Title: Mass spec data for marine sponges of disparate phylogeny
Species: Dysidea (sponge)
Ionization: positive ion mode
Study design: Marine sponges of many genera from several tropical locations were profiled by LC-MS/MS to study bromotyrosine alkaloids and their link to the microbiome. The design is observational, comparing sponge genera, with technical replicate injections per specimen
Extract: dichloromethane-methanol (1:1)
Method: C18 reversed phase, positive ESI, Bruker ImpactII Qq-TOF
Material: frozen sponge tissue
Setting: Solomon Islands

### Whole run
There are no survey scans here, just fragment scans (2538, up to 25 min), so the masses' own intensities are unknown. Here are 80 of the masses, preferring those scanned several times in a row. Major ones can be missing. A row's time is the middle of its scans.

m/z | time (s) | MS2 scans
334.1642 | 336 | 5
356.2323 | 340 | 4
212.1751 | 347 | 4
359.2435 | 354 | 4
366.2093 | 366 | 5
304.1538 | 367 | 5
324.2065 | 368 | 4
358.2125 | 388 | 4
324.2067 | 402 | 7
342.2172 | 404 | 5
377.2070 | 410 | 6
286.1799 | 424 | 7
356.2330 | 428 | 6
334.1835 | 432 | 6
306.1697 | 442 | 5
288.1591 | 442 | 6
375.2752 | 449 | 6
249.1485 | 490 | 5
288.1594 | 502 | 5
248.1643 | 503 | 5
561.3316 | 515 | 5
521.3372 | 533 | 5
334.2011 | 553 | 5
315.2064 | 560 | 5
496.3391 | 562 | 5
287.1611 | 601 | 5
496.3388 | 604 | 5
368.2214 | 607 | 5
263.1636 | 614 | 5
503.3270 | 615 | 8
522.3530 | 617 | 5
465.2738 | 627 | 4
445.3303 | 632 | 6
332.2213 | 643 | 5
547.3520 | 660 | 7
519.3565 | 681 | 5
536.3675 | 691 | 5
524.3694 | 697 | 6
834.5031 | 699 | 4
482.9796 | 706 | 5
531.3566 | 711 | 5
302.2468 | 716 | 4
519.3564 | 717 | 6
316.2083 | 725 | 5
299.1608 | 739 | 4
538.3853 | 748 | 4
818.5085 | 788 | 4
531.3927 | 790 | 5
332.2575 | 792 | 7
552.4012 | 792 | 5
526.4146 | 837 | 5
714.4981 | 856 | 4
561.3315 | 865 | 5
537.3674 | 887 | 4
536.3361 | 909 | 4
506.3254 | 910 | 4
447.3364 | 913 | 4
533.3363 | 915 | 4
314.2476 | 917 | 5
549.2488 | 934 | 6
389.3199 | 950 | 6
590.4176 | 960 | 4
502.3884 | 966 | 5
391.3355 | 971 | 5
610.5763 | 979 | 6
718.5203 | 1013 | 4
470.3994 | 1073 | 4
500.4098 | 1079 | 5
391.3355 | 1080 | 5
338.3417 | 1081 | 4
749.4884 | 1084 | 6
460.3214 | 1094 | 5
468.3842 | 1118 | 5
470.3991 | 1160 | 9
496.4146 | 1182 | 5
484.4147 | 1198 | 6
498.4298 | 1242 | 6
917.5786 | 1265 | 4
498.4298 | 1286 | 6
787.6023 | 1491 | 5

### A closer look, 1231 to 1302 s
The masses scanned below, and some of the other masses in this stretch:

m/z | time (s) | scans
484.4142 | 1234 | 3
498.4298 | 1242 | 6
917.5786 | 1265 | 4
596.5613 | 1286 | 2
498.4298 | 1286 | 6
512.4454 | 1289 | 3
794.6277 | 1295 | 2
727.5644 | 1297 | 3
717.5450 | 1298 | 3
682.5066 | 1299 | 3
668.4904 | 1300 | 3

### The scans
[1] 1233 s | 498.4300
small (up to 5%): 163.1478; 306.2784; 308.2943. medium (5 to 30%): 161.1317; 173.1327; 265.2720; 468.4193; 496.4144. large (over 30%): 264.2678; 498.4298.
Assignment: C33H56NO2+ fits the precursor's mass; [M+H]+ of C33H55NO2. Structure not assigned.
Assigned peaks: 498.4298 = C33H56NO2+ (precursor) | 468.4193 = C32H54NO+ loss of CH2O | 308.2943 = C20H38NO+ | 306.2784 = C20H36NO+ | 264.2678 = C18H34N+ | 173.1327 = C13H17+ | 163.1478 = C12H19+ | 161.1317 = C12H17+

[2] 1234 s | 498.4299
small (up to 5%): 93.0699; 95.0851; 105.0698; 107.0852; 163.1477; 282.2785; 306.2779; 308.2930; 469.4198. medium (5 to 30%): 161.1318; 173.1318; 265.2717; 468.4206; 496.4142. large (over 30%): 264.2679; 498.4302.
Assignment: C33H56NO2+ fits the precursor's mass; [M+H]+ of C33H55NO2. Structure not assigned.
Assigned peaks: 498.4302 = C33H56NO2+ (precursor) | 468.4206 = C32H54NO+ loss of CH2O | 308.2930 = C20H38NO+ | 306.2779 = C20H36NO+ | 282.2785 = C18H36NO+ | 264.2679 = C18H34N+ | 173.1318 = C13H17+ | 163.1477 = C12H19+ | 161.1318 = C12H17+ | 107.0852 = C8H11+ | 105.0698 = C8H9+ | 95.0851 = C7H11+ | 93.0699 = C7H9+

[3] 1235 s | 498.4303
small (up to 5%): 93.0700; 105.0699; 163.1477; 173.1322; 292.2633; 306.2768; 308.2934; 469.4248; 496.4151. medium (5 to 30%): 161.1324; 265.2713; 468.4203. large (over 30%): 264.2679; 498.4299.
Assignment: Formula only (level 4): C33H55NO2, [M+H]+.
Assigned peaks: 498.4299 = C33H56NO2+ (precursor) | 468.4203 = C32H54NO+ loss of CH2O | 308.2934 = C20H38NO+ | 292.2633 = C19H34NO+ | 264.2679 = C18H34N+ | 173.1322 = C13H17+ | 163.1477 = C12H19+ | 161.1324 = C12H17+ | 93.0700 = C7H9+

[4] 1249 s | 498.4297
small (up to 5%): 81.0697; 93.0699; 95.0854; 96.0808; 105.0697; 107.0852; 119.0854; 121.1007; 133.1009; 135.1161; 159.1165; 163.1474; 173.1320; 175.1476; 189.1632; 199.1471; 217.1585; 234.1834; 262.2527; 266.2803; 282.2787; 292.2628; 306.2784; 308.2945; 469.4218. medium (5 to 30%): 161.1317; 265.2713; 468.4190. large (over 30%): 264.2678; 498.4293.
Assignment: Neutral losses: CH2O to 468.4190. Candidate ion formulas, none certain: C33H56NO2+ 0.80. Assuming C33H56NO2+: peaks explained: 468.4190 C32H54NO+, 308.2945 C20H38NO+, 306.2784 C20H36NO+, 264.2678 C18H34N+, 173.1320 C13H17+, 163.1474 C12H19+, 161.1317 C12H17+, 107.0852 C8H11+, 95.0854 C7H11+, 81.0697 C6H9+.

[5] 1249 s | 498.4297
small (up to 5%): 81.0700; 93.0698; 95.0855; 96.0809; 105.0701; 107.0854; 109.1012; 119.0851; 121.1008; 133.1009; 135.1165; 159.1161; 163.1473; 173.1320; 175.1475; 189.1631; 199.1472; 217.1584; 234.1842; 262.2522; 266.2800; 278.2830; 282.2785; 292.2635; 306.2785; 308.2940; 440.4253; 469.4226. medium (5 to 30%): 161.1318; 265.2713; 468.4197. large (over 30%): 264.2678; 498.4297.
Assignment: Neutral losses: CH2O to 468.4197. Candidate ion formulas, none certain: C33H56NO2+ 0.77. Assuming C33H56NO2+: peaks explained: 468.4197 C32H54NO+, 308.2940 C20H38NO+, 306.2785 C20H36NO+, 264.2678 C18H34N+, 173.1320 C13H17+, 163.1473 C12H19+, 161.1318 C12H17+, 107.0854 C8H11+, 95.0855 C7H11+.

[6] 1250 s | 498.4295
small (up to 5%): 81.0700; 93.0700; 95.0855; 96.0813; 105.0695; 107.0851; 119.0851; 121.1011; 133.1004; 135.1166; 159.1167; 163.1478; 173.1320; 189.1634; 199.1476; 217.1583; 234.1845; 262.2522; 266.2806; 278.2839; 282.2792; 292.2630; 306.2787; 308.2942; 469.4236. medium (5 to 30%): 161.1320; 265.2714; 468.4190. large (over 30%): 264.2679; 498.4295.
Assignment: Neutral losses: CH2O to 468.4190. Candidate ion formulas, none certain: C33H56NO2+ 0.78. Assuming C33H56NO2+: assigned product ions: 468.4190 C32H54NO+, 308.2942 C20H38NO+, 306.2787 C20H36NO+, 292.2630 C19H34NO+, 264.2679 C18H34N+, 173.1320 C13H17+, 163.1478 C12H19+, 161.1320 C12H17+, 107.0851 C8H11+, 95.0855 C7H11+.

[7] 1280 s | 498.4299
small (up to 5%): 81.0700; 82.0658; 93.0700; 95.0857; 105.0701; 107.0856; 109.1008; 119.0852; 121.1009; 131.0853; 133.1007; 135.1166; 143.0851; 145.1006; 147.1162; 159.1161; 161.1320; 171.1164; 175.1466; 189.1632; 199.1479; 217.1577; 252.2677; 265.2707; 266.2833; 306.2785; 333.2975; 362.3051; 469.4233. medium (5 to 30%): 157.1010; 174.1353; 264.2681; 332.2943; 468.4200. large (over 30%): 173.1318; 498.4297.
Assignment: Formula only (level 4): C33H55NO2, [M+H]+.
Assigned peaks: 498.4297 = C33H56NO2+ (precursor) | 468.4200 = C32H54NO+ loss of CH2O | 362.3051 = C23H40NO2+ | 332.2943 = C22H38NO+ | 306.2785 = C20H36NO+ | 266.2833 = C18H36N+ | 264.2681 = C18H34N+ | 252.2677 = C17H34N+ | 217.1577 = C15H21O+ | 199.1479 = C15H19+ | 189.1632 = C14H21+ | 173.1318 = C13H17+ | 171.1164 = C13H15+ | 161.1320 = C12H17+ | 157.1010 = C12H13+ | 147.1162 = C11H15+ | 145.1006 = C11H13+ | 143.0851 = C11H11+ | 133.1007 = C10H13+ | 131.0853 = C10H11+ | 119.0852 = C9H11+ | 109.1008 = C8H13+ | 107.0856 = C8H11+ | 105.0701 = C8H9+ | 95.0857 = C7H11+ | 93.0700 = C7H9+ | 81.0700 = C6H9+

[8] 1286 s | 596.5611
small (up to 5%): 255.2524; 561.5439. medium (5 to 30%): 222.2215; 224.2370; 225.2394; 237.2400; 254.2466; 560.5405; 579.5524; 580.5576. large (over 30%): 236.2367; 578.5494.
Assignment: C37H74NO4+; most likely C37H73NO4 as [M+H]+. No structure assigned.
Assigned peaks: 578.5494 = C37H72NO3+ loss of H2O | 560.5405 = C37H70NO2+ loss of 2 H2O | 254.2466 = C16H32NO+ | 236.2367 = C16H30N+ | 224.2370 = C15H30N+ | 222.2215 = C15H28N+

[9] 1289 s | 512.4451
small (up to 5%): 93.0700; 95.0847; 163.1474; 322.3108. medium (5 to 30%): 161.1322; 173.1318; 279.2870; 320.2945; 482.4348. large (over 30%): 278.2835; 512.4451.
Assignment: Level 4: C34H57NO2 | [M+H]+.
Assigned peaks: 512.4451 = C34H58NO2+ (precursor) | 482.4348 = C33H56NO+ loss of CH2O | 322.3108 = C21H40NO+ | 320.2945 = C21H38NO+ | 278.2835 = C19H36N+ | 173.1318 = C13H17+ | 163.1474 = C12H19+ | 161.1322 = C12H17+ | 95.0847 = C7H11+ | 93.0700 = C7H9+

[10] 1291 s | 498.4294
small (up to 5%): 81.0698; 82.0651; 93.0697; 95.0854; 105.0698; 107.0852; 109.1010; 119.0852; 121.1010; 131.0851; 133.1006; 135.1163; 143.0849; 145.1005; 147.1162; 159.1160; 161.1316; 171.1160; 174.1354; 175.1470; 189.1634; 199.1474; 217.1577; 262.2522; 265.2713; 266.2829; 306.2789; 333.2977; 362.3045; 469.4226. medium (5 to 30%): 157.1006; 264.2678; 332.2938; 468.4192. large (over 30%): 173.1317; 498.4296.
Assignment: Neutral losses: CH2O to 468.4192. Candidate ion formulas, none certain: C33H56NO2+ 0.78. Assuming C33H56NO2+: assigned ions: 468.4192 C32H54NO+, 362.3045 C23H40NO2+, 332.2938 C22H38NO+, 306.2789 C20H36NO+, 266.2829 C18H36N+, 264.2678 C18H34N+, 217.1577 C15H21O+, 199.1474 C15H19+, 189.1634 C14H21+, 175.1470 C13H19+, 173.1317 C13H17+, 171.1160 C13H15+, 161.1316 C12H17+, 159.1160 C12H15+, 157.1006 C12H13+, 145.1005 C11H13+, 143.0849 C11H11+, 133.1006 C10H13+, 131.0851 C10H11+, 119.0852 C9H11+, 107.0852 C8H11+, 105.0698 C8H9+, 95.0854 C7H11+, 93.0697 C7H9+, 81.0698 C6H9+.

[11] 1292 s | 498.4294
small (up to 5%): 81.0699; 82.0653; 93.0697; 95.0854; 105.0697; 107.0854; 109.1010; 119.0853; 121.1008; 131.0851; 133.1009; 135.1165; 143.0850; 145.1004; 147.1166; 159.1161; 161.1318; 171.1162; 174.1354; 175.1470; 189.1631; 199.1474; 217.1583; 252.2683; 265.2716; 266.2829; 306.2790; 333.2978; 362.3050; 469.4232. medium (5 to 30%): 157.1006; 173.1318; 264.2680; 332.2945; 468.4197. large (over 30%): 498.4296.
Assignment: Level 4: C33H55NO2 | [M+H]+.
Assigned peaks: 498.4296 = C33H56NO2+ (precursor) | 468.4197 = C32H54NO+ loss of CH2O | 362.3050 = C23H40NO2+ | 332.2945 = C22H38NO+ | 306.2790 = C20H36NO+ | 266.2829 = C18H36N+ | 264.2680 = C18H34N+ | 252.2683 = C17H34N+ | 217.1583 = C15H21O+ | 199.1474 = C15H19+ | 189.1631 = C14H21+ | 175.1470 = C13H19+ | 173.1318 = C13H17+ | 171.1162 = C13H15+ | 161.1318 = C12H17+ | 159.1161 = C12H15+ | 157.1006 = C12H13+ | 147.1166 = C11H15+ | 145.1004 = C11H13+ | 143.0850 = C11H11+ | 133.1009 = C10H13+ | 131.0851 = C10H11+ | 119.0853 = C9H11+ | 109.1010 = C8H13+ | 107.0854 = C8H11+ | 105.0697 = C8H9+ | 95.0854 = C7H11+ | 93.0697 = C7H9+ | 82.0653 = C5H8N+ | 81.0699 = C6H9+

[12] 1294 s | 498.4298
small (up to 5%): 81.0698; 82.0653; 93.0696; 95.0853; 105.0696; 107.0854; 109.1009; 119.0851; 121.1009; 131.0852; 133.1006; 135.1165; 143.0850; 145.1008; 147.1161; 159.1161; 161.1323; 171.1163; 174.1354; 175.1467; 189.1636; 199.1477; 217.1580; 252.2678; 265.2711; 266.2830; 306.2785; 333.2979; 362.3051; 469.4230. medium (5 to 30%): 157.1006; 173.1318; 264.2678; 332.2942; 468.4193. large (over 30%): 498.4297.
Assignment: Formula only (level 4): C33H55NO2, [M+H]+.
Assigned peaks: 498.4297 = C33H56NO2+ (precursor) | 468.4193 = C32H54NO+ loss of CH2O | 362.3051 = C23H40NO2+ | 332.2942 = C22H38NO+ | 306.2785 = C20H36NO+ | 266.2830 = C18H36N+ | 264.2678 = C18H34N+ | 252.2678 = C17H34N+ | 217.1580 = C15H21O+ | 199.1477 = C15H19+ | 189.1636 = C14H21+ | 173.1318 = C13H17+ | 171.1163 = C13H15+ | 161.1323 = C12H17+ | 159.1161 = C12H15+ | 157.1006 = C12H13+ | 145.1008 = C11H13+ | 143.0850 = C11H11+ | 133.1006 = C10H13+ | 131.0852 = C10H11+ | 119.0851 = C9H11+ | 109.1009 = C8H13+ | 107.0854 = C8H11+ | 105.0696 = C8H9+ | 95.0853 = C7H11+ | 93.0696 = C7H9+ | 82.0653 = C5H8N+ | 81.0698 = C6H9+

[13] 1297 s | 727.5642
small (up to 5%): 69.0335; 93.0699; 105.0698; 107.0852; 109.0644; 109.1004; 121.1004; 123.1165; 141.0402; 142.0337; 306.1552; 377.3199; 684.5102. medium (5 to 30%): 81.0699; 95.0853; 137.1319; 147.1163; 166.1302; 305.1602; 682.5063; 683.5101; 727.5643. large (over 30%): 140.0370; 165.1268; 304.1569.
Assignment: Neutral losses: C2H7N to 682.5063. Small ions: 147.1163 C11H15+, 137.1319 C10H17+, 95.0853 C7H11+, 81.0699 C6H9+.

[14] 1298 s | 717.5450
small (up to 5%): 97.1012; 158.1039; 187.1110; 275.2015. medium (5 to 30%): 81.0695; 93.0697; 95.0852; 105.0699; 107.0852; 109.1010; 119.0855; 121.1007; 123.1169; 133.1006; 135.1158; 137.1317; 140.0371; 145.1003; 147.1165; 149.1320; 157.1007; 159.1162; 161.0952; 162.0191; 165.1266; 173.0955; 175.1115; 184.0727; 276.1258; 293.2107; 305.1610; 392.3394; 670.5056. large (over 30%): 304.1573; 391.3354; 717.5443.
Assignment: Small ions: 159.1162 C12H15+, 157.1007 C12H13+, 149.1320 C11H17+, 147.1165 C11H15+, 145.1003 C11H13+, 137.1317 C10H17+, 133.1006 C10H13+, 123.1169 C9H15+, 119.0855 C9H11+, 109.1010 C8H13+, 107.0852 C8H11+, 105.0699 C8H9+, 97.1012 C7H13+, 95.0852 C7H11+, 93.0697 C7H9+, 81.0695 C6H9+.

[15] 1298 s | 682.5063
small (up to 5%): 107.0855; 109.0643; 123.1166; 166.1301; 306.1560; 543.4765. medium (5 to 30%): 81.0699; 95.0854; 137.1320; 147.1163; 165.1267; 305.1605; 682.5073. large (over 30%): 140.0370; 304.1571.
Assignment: Ion formula probably C39H72NO6S+.
Assigned peaks: 682.5073 = C39H72NO6S+ (precursor) | 304.1571 = C14H26NO4S+ | 165.1267 = C11H17O+ | 147.1163 = C11H15+ | 140.0370 = C3H10NO3S+ | 137.1320 = C10H17+ | 95.0854 = C7H11+ | 81.0699 = C6H9+

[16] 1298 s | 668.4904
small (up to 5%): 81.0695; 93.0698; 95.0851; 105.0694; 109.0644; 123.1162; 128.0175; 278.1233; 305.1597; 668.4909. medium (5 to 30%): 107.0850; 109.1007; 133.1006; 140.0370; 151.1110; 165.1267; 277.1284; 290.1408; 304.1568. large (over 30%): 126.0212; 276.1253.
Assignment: Small ions: 133.1006 C10H13+, 109.1007 C8H13+, 107.0850 C8H11+.

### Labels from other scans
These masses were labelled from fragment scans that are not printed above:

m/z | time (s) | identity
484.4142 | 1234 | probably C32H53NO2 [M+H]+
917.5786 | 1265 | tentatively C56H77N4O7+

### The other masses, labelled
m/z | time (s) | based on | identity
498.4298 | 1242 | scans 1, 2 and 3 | probably C33H55NO2 [M+H]+
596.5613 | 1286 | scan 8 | probably C37H73NO4 [M+H]+
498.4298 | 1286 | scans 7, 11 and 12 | probably C33H55NO2 [M+H]+
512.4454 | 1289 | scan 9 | probably C34H57NO2 [M+H]+
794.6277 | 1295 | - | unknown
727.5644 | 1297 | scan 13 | unknown
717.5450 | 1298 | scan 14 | unknown
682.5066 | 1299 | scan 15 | tentatively C39H72NO6S+
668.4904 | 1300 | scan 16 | unknown